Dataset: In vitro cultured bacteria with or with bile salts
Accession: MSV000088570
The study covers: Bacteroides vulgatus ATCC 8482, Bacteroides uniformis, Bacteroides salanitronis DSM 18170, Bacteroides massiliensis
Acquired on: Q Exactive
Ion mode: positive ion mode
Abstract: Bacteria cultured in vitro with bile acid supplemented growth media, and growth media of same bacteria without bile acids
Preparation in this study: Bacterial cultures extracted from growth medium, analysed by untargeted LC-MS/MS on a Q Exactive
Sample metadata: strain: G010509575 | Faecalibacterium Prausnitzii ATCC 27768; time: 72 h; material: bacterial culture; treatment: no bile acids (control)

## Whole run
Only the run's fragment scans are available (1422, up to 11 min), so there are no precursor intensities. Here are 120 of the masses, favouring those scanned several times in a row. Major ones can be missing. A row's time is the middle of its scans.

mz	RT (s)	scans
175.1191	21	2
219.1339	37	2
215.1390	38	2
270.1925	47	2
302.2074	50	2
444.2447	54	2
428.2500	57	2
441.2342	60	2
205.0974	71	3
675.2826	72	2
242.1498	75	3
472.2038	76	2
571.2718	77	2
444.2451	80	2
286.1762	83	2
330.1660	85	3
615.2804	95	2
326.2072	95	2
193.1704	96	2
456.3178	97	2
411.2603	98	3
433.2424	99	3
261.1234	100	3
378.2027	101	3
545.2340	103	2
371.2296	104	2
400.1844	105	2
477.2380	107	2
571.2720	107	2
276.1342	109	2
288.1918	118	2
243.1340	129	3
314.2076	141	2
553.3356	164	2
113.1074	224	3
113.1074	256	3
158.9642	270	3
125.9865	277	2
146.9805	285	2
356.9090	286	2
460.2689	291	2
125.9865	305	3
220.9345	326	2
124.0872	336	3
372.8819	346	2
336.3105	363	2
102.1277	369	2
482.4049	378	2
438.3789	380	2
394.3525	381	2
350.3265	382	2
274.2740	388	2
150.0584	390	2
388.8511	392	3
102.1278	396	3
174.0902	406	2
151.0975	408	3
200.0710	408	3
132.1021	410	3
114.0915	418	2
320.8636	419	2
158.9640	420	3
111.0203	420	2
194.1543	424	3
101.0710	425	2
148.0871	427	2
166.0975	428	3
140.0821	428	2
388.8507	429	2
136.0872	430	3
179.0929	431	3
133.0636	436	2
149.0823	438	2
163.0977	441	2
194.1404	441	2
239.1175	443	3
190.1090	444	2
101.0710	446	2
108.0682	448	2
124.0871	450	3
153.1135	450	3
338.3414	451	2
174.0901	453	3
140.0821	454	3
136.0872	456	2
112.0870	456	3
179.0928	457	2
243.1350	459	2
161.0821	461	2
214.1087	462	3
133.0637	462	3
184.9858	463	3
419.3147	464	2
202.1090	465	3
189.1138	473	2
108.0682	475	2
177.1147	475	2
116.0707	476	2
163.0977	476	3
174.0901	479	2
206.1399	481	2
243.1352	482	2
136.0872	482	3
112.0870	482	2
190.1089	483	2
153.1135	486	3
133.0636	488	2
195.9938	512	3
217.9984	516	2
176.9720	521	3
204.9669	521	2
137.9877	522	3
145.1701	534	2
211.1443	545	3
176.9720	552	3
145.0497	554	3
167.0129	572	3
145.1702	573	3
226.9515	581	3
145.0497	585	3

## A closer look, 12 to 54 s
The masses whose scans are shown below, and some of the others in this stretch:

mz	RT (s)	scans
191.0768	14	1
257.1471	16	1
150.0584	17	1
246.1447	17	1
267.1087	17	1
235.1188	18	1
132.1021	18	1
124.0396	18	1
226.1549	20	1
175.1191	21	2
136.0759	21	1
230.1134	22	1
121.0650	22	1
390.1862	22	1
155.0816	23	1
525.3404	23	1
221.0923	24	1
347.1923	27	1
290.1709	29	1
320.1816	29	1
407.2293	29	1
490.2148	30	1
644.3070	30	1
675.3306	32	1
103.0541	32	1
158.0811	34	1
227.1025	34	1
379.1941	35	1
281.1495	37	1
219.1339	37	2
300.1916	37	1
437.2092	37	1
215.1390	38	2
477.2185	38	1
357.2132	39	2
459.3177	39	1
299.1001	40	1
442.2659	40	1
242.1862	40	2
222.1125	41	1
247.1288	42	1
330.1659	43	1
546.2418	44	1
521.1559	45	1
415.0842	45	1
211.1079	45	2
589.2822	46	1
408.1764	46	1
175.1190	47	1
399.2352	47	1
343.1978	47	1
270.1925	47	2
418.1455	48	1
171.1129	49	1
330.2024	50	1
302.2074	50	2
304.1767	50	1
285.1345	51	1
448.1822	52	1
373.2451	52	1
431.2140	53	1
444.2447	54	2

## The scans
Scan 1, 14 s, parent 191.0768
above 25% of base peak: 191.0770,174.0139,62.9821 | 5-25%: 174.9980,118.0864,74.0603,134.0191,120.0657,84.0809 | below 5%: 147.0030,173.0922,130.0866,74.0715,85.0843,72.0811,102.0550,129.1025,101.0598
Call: By mass alone: 120.0657 C4H10NO3+, 74.0715 C2H8N3+.

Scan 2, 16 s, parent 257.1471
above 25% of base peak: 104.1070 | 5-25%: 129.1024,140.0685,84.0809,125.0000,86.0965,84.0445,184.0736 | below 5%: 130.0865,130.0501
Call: Ion formula probably C10H22N2NaO4+. This spectrum alone may not be enough to confirm it. Confidence 0.79.
Candidates for C5H11NO2 [2M+Na]+, with the chance of each:
  VALINE, CC(C)C(N)C(=O)O, p=16%
  other, p=84%
Peak formulas, by exact mass:
  84.0445 = C4H6NO+
  84.0809 = C5H10N+
  86.0965 = C5H12N+
  104.1070 = C5H14NO+
  129.1024 = C6H13N2O+
  140.0685 = C5H11NNaO2+

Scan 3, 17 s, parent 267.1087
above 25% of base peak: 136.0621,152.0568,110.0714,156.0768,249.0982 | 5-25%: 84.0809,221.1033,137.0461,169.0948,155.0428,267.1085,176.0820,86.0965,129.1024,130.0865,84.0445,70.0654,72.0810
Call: Likely formula C11H14N4O4 ([M+H]+, ion C11H15N4O4+).

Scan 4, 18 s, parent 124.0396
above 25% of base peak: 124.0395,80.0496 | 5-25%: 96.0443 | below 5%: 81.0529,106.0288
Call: [M+H]+ of C6H5NO2, probably nicotinic acid, O=C(O)c1cccnc1. Confidence 0.89. Likely class: Pyridines and derivatives.
Candidates for C6H5NO2 [M+H]+, with the chance of each:
  nicotinic acid, O=C(O)c1cccnc1, p=89%
  other, p=11%
Peak formulas, by exact mass:
  80.0496 = C5H6N+
  96.0443 = C5H6NO+
  106.0288 = C6H4NO+
  124.0395 = C6H6NO2+ precursor

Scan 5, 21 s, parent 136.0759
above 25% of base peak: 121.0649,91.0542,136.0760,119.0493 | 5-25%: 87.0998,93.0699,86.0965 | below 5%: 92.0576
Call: Ion formula C8H10NO+; adduct and structure open. May be an in-source fragment.

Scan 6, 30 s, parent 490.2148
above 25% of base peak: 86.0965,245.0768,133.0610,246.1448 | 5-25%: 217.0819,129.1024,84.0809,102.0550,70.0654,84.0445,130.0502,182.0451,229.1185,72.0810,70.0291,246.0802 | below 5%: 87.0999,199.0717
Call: Probably not a sample metabolite as such: magnesium adduct ion, MgC18H34N4O10+. Confidence 0.54.

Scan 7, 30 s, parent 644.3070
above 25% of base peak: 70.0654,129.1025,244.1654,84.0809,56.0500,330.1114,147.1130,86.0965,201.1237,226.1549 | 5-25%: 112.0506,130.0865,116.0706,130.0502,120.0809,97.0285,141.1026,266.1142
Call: Likely formula C27H45N7O9S ([M+H]+, ion C27H46N7O9S+). Confidence 0.90. Likely class: Polypeptides.
Peak formulas, by exact mass:
  56.0500 = C3H6N+
  70.0654 = C4H8N+
  84.0809 = C5H10N+
  86.0965 = C5H12N+
  97.0285 = C5H5O2+
  112.0506 = C4H6N3O+
  116.0706 = C5H10NO2+
  120.0809 = C8H10N+
  129.1025 = C6H13N2O+
  130.0502 = C5H8NO3+
  130.0865 = C6H12NO2+
  141.1026 = C7H13N2O+
  147.1130 = C6H15N2O2+
  201.1237 = C9H17N2O3+
  226.1549 = C11H20N3O2+
  244.1654 = C11H22N3O3+

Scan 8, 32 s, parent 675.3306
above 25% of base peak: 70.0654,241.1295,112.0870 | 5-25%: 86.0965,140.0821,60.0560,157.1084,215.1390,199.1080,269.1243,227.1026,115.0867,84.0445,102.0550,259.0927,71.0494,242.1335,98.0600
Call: Tentatively CC(C)CC(NC(=O)C(CCC(=O)O)NC(=O)C(N)CCCN=C(N)N)C(=O)NC(CCC(=O)O)C(=O)NC(CCC(=O)O)C(=O)O or a related isomer (C27H46N8O12, [M+H]+). Confidence 0.50. Likely class: Polypeptides.
Peak formulas, by exact mass:
  70.0654 = C4H8N+
  71.0494 = C4H7O+
  84.0445 = C4H6NO+
  86.0965 = C5H12N+
  98.0600 = C5H8NO+
  102.0550 = C4H8NO2+
  112.0870 = C5H10N3+
  115.0867 = C5H11N2O+
  140.0821 = C6H10N3O+
  157.1084 = C6H13N4O+
  199.1080 = C9H15N2O3+
  215.1390 = C10H19N2O3+
  227.1026 = C10H15N2O4+
  241.1295 = C10H17N4O3+
  259.0927 = C10H15N2O6+

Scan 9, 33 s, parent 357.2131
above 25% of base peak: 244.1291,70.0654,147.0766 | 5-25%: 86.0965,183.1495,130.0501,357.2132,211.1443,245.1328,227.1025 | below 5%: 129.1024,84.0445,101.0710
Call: Tentatively Ile-Pro-Gln, CCC(C)C(N)C(=O)N1CCCC1C(=O)NC(CCC(N)=O)C(=O)O or a related isomer (C16H28N4O5, [M+H]+). Confidence 0.53.
Candidates for C16H28N4O5 [M+H]+, with the chance of each:
  Ile-Pro-Gln, CCC(C)C(N)C(=O)N1CCCC1C(=O)NC(CCC(N)=O)C(=O)O, p=38%
  Leu-Pro-Gln, CC(C)CC(N)C(=O)N1CCCC1C(=O)NC(CCC(N)=O)C(=O)O, p=20%
  other, p=42%
Peak formulas, by exact mass:
  70.0654 = C4H8N+
  86.0965 = C5H12N+
  129.1024 = C6H13N2O+
  130.0501 = C5H8NO3+
  147.0766 = C5H11N2O3+
  183.1495 = C10H19N2O+
  211.1443 = C11H19N2O2+
  227.1025 = C10H15N2O4+
  244.1291 = C10H18N3O4+
  357.2132 = C16H29N4O5+ precursor

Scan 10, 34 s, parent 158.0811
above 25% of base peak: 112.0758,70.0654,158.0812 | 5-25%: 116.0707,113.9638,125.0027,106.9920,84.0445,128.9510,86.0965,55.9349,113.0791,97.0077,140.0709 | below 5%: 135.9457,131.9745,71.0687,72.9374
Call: [M+H]+ of C7H11NO3, probably N-acetylproline, CC(=O)N1CCCC1C(=O)O. Confidence 0.72.
Candidates for C7H11NO3 [M+H]+, with the chance of each:
  N-acetylproline, CC(=O)N1CCCC1C(=O)O, p=72%
  other, p=28%
Peak formulas, by exact mass:
  70.0654 = C4H8N+ pyrrolinium (proline/pyrrolidine immonium)
  84.0445 = C4H6NO+
  86.0965 = C5H12N+
  112.0758 = C6H10NO+
  116.0707 = C5H10NO2+
  140.0709 = C7H10NO2+
  158.0812 = C7H12NO3+ precursor

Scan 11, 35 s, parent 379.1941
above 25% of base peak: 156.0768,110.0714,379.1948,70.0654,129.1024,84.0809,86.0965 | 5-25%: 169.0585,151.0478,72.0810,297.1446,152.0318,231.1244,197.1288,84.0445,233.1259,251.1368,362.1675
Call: Appears at about the same time as scan 9, and together they fit one molecule, C16H28N4O5, as [M+H]+ there and [M+Na]+ here. So this ion is probably C16H28N4NaO5+.
Peak formulas, by exact mass:
  70.0654 = C4H8N+
  72.0810 = C4H10N+
  84.0445 = C4H6NO+
  84.0809 = C5H10N+
  86.0965 = C5H12N+
  110.0714 = C5H8N3+
  129.1024 = C6H13N2O+
  151.0478 = C5H8N2NaO2+
  152.0318 = C5H7NNaO3+
  156.0768 = C6H10N3O2+
  169.0585 = C5H10N2NaO3+
  197.1288 = C10H17N2O2+
  233.1259 = C11H18N2NaO2+
  251.1368 = C11H20N2NaO3+
  297.1446 = C14H21N2O5+
  379.1948 = C16H28N4NaO5+ precursor

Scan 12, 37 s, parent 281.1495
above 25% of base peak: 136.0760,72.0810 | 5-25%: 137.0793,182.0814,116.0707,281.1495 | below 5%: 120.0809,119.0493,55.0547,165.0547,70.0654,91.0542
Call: Tentatively Val-Tyr, CC(C)C(N)C(=O)NC(Cc1ccc(O)cc1)C(=O)O or a related isomer (C14H20N2O4, [M+H]+). Confidence 0.69. Likely class: Carboxylic acids and derivatives.
Candidates for C14H20N2O4 [M+H]+, with the chance of each:
  Val-Tyr, CC(C)C(N)C(=O)NC(Cc1ccc(O)cc1)C(=O)O, p=22%
  Tyrosyl-Valine, CC(C)C(NC(=O)C(N)Cc1ccc(O)cc1)C(=O)O, p=5%
  other, p=73%
Peak formulas, by exact mass:
  72.0810 = C4H10N+
  116.0707 = C5H10NO2+
  119.0493 = C8H7O+
  120.0809 = C8H10N+
  136.0760 = C8H10NO+
  182.0814 = C9H12NO3+
  281.1495 = C14H21N2O4+ precursor

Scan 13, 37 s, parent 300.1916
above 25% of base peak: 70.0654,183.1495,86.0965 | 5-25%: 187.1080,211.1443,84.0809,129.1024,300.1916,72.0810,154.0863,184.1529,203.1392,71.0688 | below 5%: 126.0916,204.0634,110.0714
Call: Likely formula C14H25N3O4 ([M+H]+, ion C14H26N3O4+). Confidence 0.96.
Candidates for C14H25N3O4 [M+H]+, with the chance of each:
  Ile-Pro-Ala, CCC(C)C(N)C(=O)N1CCCC1C(=O)NC(C)C(=O)O, p=16%
  Leu-Pro-Ala, CC(C)CC(N)C(=O)N1CCCC1C(=O)NC(C)C(=O)O, p=11%
  other, p=73%
Peak formulas, by exact mass:
  70.0654 = C4H8N+
  72.0810 = C4H10N+
  84.0809 = C5H10N+
  86.0965 = C5H12N+
  126.0916 = C7H12NO+
  129.1024 = C6H13N2O+
  154.0863 = C8H12NO2+
  183.1495 = C10H19N2O+
  187.1080 = C8H15N2O3+
  203.1392 = C9H19N2O3+
  211.1443 = C11H19N2O2+
  300.1916 = C14H26N3O4+ precursor

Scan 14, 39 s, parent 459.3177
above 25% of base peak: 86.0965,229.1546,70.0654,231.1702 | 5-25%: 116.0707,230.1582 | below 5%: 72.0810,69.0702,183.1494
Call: Ion formula probably C22H43N4O6+. This spectrum alone may not be enough to confirm it. Confidence 0.75.
Peak formulas, by exact mass:
  70.0654 = C4H8N+
  72.0810 = C4H10N+
  86.0965 = C5H12N+
  116.0707 = C5H10NO2+
  229.1546 = C11H21N2O3+
  231.1702 = C11H23N2O3+

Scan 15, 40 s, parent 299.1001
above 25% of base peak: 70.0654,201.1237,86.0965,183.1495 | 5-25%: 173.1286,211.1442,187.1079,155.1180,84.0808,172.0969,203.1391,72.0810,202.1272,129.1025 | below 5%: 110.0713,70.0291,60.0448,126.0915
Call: Ion formula probably C11H20KN2O5+. Another ion of the same compound would help confirm this. Confidence 0.62.
Peak formulas, by exact mass:
  70.0291 = C3H4NO+
  70.0654 = C4H8N+
  72.0810 = C4H10N+
  84.0808 = C5H10N+
  86.0965 = C5H12N+
  129.1025 = C6H13N2O+
  155.1180 = C8H15N2O+
  172.0969 = C8H14NO3+
  173.1286 = C8H17N2O2+
  187.1079 = C8H15N2O3+
  201.1237 = C9H17N2O3+
  203.1391 = C9H19N2O3+

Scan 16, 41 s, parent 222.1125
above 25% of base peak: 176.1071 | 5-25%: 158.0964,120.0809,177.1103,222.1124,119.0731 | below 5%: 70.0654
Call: Tentatively 2-(2-oxopropylamino)-3-phenylpropanoic acid, CC(=O)CNC(Cc1ccccc1)C(=O)O (C12H15NO3, [M+H]+). Confidence 0.54.
Candidates for C12H15NO3 [M+H]+, with the chance of each:
  2-(2-oxopropylamino)-3-phenylpropanoic acid, CC(=O)CNC(Cc1ccccc1)C(=O)O, p=54%
  other, p=46%
Peak formulas, by exact mass:
  120.0809 = C8H10N+
  158.0964 = C11H12N+
  176.1071 = C11H14NO+
  222.1124 = C12H16NO3+ precursor

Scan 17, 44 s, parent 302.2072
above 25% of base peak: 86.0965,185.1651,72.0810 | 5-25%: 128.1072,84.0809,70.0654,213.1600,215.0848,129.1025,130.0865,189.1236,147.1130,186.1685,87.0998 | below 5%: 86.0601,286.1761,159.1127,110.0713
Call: Tentatively Ile-Val-Ala, CCC(C)C(N)C(=O)NC(C(=O)NC(C)C(=O)O)C(C)C or a related isomer (C14H27N3O4, [M+H]+). Confidence 0.50.
Candidates for C14H27N3O4 [M+H]+, with the chance of each:
  Ile-Val-Ala, CCC(C)C(N)C(=O)NC(C(=O)NC(C)C(=O)O)C(C)C, p=23%
  Val-Ile-Ala, CCC(C)C(NC(=O)C(N)C(C)C)C(=O)NC(C)C(=O)O, p=4%
  Leu-Val-Ala, CC(C)CC(N)C(=O)NC(C(=O)NC(C)C(=O)O)C(C)C, p=3%
  other, p=70%
Peak formulas, by exact mass:
  70.0654 = C4H8N+
  72.0810 = C4H10N+
  84.0809 = C5H10N+
  86.0601 = C4H8NO+
  86.0965 = C5H12N+
  128.1072 = C7H14NO+
  129.1025 = C6H13N2O+
  130.0865 = C6H12NO2+
  147.1130 = C6H15N2O2+
  185.1651 = C10H21N2O+
  189.1236 = C8H17N2O3+
  213.1600 = C11H21N2O2+
  286.1761 = C13H24N3O4+

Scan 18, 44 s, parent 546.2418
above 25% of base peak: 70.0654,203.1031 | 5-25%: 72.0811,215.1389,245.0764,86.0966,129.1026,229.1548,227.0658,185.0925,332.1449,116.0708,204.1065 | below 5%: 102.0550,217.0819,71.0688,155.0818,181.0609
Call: Likely formula C22H35N5O11 ([M+H]+, ion C22H36N5O11+). This scan alone may not settle the call. Confidence 0.82.
Candidates for C22H35N5O11 [M+H]+, with the chance of each:
  CC(C)C(NC(=O)C(CCC(=O)O)NC(=O)C(N)CC(=O)O)C(=O)N1CCCC1C(=O)NC(CO)C(=O)O (in silico), p=10%
  other, p=90%
Peak formulas, by exact mass:
  70.0654 = C4H8N+
  72.0811 = C4H10N+
  86.0966 = C5H12N+
  102.0550 = C4H8NO2+
  116.0708 = C5H10NO2+
  129.1026 = C6H13N2O+
  155.0818 = C7H11N2O2+
  185.0925 = C8H13N2O3+
  203.1031 = C8H15N2O4+
  215.1389 = C10H19N2O3+
  217.0819 = C8H13N2O5+
  227.0658 = C9H11N2O5+
  229.1548 = C11H21N2O3+
  245.0764 = C9H13N2O6+
  332.1449 = C13H22N3O7+

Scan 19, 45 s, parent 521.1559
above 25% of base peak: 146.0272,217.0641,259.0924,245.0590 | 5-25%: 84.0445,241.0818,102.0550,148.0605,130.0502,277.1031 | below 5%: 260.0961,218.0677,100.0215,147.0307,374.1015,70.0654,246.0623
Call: By mass alone: 148.0605 C5H10NO4+, 130.0502 C5H8NO3+, 102.0550 C4H8NO2+, 84.0445 C4H6NO+. Possible markers: 84.0445 (glutamate or glutamine fragment).

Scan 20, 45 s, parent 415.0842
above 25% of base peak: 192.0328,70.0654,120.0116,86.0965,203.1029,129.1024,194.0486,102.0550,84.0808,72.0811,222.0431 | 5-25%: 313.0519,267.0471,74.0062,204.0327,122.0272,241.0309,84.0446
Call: By mass alone: 129.1024 C6H13N2O+, 102.0550 C4H8NO2+, 86.0965 C5H12N+, 84.0808 C5H10N+, 84.0446 C4H6NO+, 72.0811 C4H10N+, 70.0654 C4H8N+. Possible markers: 86.0965 (leucine or isoleucine immonium), 84.0808 (lysine or pipecolate immonium), 70.0654 (proline immonium). Tentative formulas, best first: C16H20ClN4O5S+, score 0.15.

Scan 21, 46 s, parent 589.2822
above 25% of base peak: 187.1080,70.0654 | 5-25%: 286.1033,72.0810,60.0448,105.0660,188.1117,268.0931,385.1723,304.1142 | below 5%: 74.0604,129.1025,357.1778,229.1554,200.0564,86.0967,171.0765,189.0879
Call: Likely formula C24H40N6O11 ([M+H]+, ion C24H41N6O11+). Confidence 0.90. Likely class: Carboxylic acids and derivatives.
Peak formulas, by exact mass:
  60.0448 = C2H6NO+
  70.0654 = C4H8N+
  72.0810 = C4H10N+
  74.0604 = C3H8NO+
  105.0660 = C3H9N2O2+
  187.1080 = C8H15N2O3+
  268.0931 = C11H14N3O5+
  286.1033 = C11H16N3O6+
  304.1142 = C11H18N3O7+
  385.1723 = C16H25N4O7+

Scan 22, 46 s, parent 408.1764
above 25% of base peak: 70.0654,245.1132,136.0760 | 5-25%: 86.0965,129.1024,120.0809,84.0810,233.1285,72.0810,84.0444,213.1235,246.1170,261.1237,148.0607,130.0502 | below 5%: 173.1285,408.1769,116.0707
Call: [M+H]+ of C19H25N3O7; probably Tyr-Pro-Glu, NC(Cc1ccc(O)cc1)C(=O)N1CCCC1C(=O)NC(CCC(=O)O)C(=O)O or a near isomer. Confidence 0.75. Likely class: Polypeptides.
Peak formulas, by exact mass:
  70.0654 = C4H8N+
  72.0810 = C4H10N+
  84.0444 = C4H6NO+
  84.0810 = C5H10N+
  86.0965 = C5H12N+
  116.0707 = C5H10NO2+
  120.0809 = C8H10N+
  129.1024 = C6H13N2O+
  130.0502 = C5H8NO3+
  136.0760 = C8H10NO+
  148.0607 = C5H10NO4+
  173.1285 = C8H17N2O2+
  213.1235 = C10H17N2O3+
  233.1285 = C13H17N2O2+
  245.1132 = C10H17N2O5+
  261.1237 = C14H17N2O3+
  408.1769 = C19H26N3O7+ precursor

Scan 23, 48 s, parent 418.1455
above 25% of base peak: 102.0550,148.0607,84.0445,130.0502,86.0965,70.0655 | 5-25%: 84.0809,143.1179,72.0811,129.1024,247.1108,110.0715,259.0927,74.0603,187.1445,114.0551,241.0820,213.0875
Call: Ion formula probably C16H24N3O10+. Confidence 0.64.
Peak formulas, by exact mass:
  70.0655 = C4H8N+
  72.0811 = C4H10N+
  74.0603 = C3H8NO+
  84.0445 = C4H6NO+
  84.0809 = C5H10N+
  86.0965 = C5H12N+
  102.0550 = C4H8NO2+
  110.0715 = C5H8N3+
  114.0551 = C5H8NO2+
  129.1024 = C6H13N2O+
  130.0502 = C5H8NO3+
  143.1179 = C7H15N2O+
  148.0607 = C5H10NO4+
  187.1445 = C9H19N2O2+
  213.0875 = C9H13N2O4+
  241.0820 = C10H13N2O5+
  259.0927 = C10H15N2O6+

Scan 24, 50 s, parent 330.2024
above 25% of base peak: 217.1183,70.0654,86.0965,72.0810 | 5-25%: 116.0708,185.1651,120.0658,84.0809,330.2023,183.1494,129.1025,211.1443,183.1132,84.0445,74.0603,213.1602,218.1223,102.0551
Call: Tentatively Ile-Pro-Thr, CCC(C)C(N)C(=O)N1CCCC1C(=O)NC(C(=O)O)C(C)O or a related isomer (C15H27N3O5, [M+H]+). Confidence 0.58. Likely class: Carboxylic acids and derivatives.
Peak formulas, by exact mass:
  70.0654 = C4H8N+
  72.0810 = C4H10N+
  74.0603 = C3H8NO+
  84.0445 = C4H6NO+
  84.0809 = C5H10N+
  86.0965 = C5H12N+
  102.0551 = C4H8NO2+
  116.0708 = C5H10NO2+
  120.0658 = C4H10NO3+
  129.1025 = C6H13N2O+
  183.1132 = C9H15N2O2+
  183.1494 = C10H19N2O+
  185.1651 = C10H21N2O+
  211.1443 = C11H19N2O2+
  213.1602 = C11H21N2O2+
  217.1183 = C9H17N2O4+
  330.2023 = C15H28N3O5+ precursor

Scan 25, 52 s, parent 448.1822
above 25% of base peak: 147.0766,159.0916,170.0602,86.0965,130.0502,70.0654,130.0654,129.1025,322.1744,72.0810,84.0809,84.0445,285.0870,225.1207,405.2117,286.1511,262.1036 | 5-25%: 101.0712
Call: Tentatively NC(=O)CCC(NC(=O)C(CC(=O)O)NC(=O)C(N)Cc1c[nH]c2ccccc12)C(=O)O or a related isomer (C20H25N5O7, [M+H]+). Confidence 0.66. Likely class: Polypeptides.
Peak formulas, by exact mass:
  70.0654 = C4H8N+
  72.0810 = C4H10N+
  84.0445 = C4H6NO+
  84.0809 = C5H10N+
  86.0965 = C5H12N+
  101.0712 = C4H9N2O+
  129.1025 = C6H13N2O+
  130.0502 = C5H8NO3+
  130.0654 = C9H8N+
  147.0766 = C5H11N2O3+
  159.0916 = C10H11N2+
  170.0602 = C11H8NO+
  262.1036 = C9H16N3O6+
  285.0870 = C15H13N2O4+
  286.1511 = C11H20N5O4+

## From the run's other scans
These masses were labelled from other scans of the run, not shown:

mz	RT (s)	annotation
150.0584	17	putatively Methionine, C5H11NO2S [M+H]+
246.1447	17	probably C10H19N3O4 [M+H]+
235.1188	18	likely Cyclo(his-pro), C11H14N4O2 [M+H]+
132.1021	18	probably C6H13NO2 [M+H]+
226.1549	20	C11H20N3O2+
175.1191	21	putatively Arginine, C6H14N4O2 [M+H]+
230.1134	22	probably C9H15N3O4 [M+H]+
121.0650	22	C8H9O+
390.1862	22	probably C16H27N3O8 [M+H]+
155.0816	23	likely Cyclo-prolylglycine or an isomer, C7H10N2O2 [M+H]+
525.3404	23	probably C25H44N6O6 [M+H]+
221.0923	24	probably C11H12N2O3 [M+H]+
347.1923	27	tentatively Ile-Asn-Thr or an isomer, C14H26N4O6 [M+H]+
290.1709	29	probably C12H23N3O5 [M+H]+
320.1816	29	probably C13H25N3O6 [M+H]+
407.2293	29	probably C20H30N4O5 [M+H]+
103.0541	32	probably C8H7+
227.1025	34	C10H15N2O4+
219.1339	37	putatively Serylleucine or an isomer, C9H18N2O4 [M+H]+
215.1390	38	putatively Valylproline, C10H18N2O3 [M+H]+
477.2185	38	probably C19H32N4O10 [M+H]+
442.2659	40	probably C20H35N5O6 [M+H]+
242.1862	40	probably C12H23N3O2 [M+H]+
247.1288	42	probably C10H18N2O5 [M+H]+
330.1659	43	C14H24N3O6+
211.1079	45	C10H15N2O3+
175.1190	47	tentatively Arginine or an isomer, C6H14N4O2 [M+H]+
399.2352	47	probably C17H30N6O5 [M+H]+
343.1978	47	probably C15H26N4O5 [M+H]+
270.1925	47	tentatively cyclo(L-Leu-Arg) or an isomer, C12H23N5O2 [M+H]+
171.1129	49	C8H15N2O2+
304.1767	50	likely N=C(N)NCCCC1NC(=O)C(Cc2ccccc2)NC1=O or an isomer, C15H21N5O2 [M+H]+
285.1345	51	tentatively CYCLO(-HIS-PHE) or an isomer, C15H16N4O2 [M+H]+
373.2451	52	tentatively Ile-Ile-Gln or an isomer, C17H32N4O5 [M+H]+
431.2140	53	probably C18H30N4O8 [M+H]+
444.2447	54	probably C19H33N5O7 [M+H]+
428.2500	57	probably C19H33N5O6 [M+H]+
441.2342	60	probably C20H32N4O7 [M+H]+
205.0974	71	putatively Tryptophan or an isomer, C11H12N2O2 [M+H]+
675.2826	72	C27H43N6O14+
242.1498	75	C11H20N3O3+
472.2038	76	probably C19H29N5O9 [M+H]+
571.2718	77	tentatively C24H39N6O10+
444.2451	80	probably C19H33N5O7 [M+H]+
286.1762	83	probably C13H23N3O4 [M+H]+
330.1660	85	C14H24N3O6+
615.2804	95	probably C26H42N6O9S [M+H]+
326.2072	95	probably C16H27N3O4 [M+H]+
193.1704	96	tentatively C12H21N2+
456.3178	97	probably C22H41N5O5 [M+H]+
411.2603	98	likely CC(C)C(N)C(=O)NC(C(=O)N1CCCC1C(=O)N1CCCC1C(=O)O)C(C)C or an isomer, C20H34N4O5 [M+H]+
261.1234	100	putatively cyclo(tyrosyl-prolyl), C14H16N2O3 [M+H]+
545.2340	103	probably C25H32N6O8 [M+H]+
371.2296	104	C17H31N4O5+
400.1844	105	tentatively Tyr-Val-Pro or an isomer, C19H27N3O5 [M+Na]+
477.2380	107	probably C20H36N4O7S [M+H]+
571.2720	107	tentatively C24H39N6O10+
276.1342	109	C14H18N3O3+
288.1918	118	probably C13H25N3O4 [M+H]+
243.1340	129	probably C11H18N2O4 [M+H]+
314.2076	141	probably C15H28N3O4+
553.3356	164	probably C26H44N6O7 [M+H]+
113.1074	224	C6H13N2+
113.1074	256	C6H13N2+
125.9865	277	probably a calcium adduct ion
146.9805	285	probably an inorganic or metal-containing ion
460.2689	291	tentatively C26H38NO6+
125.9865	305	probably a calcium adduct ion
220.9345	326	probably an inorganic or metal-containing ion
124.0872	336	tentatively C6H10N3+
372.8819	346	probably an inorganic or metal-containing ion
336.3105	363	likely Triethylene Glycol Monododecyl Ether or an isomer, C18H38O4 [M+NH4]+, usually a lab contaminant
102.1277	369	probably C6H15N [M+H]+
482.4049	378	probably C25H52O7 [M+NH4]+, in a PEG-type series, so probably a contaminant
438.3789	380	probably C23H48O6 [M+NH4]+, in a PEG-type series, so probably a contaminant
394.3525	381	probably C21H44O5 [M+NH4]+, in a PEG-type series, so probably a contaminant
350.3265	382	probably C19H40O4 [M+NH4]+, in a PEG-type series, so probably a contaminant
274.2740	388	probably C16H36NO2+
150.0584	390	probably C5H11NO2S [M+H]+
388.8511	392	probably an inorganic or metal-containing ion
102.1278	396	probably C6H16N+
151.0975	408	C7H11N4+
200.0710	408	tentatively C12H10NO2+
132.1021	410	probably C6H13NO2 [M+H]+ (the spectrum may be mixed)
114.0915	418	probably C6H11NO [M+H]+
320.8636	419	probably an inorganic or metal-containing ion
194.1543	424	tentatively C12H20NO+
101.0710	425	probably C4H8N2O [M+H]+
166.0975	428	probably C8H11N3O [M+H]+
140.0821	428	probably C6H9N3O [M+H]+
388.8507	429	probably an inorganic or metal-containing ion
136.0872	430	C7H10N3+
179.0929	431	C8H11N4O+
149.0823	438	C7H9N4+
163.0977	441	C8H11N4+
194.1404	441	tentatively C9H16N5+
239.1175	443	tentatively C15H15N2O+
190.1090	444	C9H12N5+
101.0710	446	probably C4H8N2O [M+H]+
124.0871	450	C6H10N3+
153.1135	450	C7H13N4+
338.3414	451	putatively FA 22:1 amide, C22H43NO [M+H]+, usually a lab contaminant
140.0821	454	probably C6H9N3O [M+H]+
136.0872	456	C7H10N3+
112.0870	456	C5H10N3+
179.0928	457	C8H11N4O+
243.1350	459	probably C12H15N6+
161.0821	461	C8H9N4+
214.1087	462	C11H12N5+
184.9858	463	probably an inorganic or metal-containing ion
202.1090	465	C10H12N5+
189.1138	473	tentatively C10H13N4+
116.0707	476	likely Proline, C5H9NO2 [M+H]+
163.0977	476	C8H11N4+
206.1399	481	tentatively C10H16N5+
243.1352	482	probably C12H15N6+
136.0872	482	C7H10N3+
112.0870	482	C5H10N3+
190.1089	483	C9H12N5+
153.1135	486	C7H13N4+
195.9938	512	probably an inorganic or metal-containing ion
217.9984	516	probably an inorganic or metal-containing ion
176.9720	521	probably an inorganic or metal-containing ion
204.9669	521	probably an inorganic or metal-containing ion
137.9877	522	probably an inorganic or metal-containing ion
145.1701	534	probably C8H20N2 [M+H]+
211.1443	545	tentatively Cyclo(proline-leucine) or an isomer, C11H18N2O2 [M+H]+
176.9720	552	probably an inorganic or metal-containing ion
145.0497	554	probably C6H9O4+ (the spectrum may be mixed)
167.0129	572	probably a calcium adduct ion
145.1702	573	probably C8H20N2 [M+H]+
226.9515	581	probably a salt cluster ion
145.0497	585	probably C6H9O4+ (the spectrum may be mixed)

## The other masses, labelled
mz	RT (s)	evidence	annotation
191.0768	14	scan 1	unknown
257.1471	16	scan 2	tentatively C10H22N2NaO4+
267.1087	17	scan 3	probably C11H14N4O4 [M+H]+
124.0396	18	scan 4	likely nicotinic acid, C6H5NO2 [M+H]+
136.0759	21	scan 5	probably C8H10NO+
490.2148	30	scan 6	probably a magnesium adduct ion
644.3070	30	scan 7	probably C27H45N7O9S [M+H]+
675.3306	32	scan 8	tentatively CC(C)CC(NC(=O)C(CCC(=O)O)NC(=O)C(N)CCCN=C(N)N)C(=O)NC(CCC(=O)O)C(=O)NC(CCC(=O)O)C(=O)O or an isomer, C27H46N8O12 [M+H]+
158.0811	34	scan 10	likely N-acetylproline, C7H11NO3 [M+H]+
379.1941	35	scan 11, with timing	probably [M+Na]+ of the molecule that gives 357.2132 (tentatively Ile-Pro-Gln or an isomer)
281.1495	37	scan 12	tentatively Val-Tyr or an isomer, C14H20N2O4 [M+H]+
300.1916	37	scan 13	probably C14H25N3O4 [M+H]+
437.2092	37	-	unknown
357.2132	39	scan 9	tentatively Ile-Pro-Gln or an isomer, C16H28N4O5 [M+H]+
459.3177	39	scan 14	tentatively C22H43N4O6+
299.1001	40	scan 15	tentatively C11H20KN2O5+
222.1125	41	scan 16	tentatively 2-(2-oxopropylamino)-3-phenylpropanoic acid, C12H15NO3 [M+H]+
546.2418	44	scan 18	probably C22H35N5O11 [M+H]+
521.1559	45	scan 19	unknown
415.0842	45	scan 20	unknown
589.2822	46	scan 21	probably C24H40N6O11 [M+H]+
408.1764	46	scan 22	likely Tyr-Pro-Glu or an isomer, C19H25N3O7 [M+H]+
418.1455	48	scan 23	tentatively C16H24N3O10+
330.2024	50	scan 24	tentatively Ile-Pro-Thr or an isomer, C15H27N3O5 [M+H]+
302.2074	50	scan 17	tentatively Ile-Val-Ala or an isomer, C14H27N3O4 [M+H]+
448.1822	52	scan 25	tentatively NC(=O)CCC(NC(=O)C(CC(=O)O)NC(=O)C(N)Cc1c[nH]c2ccccc12)C(=O)O or an isomer, C20H25N5O7 [M+H]+
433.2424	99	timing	probably [M+Na]+ of the molecule that gives 411.2603 (C20H34N4O5)
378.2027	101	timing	probably [M+H]+ of the molecule that gives 400.1844 (tentatively Tyr-Val-Pro or an isomer)
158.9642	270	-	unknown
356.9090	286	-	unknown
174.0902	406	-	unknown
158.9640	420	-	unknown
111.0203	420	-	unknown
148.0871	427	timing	probably [M+H-H2O]+ of the molecule that gives 166.0975 (C8H11N3O)
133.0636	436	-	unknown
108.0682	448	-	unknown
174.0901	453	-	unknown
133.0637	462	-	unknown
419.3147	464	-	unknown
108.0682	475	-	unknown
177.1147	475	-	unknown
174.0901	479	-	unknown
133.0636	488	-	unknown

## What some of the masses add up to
- At 39 s, 2 masses probably come from one molecule, tentatively Ile-Pro-Gln or an isomer (C16H28N4O5): 357.2132 [M+H]+ and 379.1941 [M+Na]+.
- At 98 s, 2 masses probably come from one molecule, likely CC(C)C(N)C(=O)NC(C(=O)N1CCCC1C(=O)N1CCCC1C(=O)O)C(C)C or an isomer (C20H34N4O5): 411.2603 [M+H]+ and 433.2424 [M+Na]+.
- At 105 s, 2 masses probably come from one molecule, tentatively Tyr-Val-Pro or an isomer (C19H27N3O5): 400.1844 [M+Na]+ and 378.2027 [M+H]+.
- At 428 s, 2 masses probably come from one molecule, C8H11N3O: 166.0975 [M+H]+ and 148.0871 [M+H-H2O]+.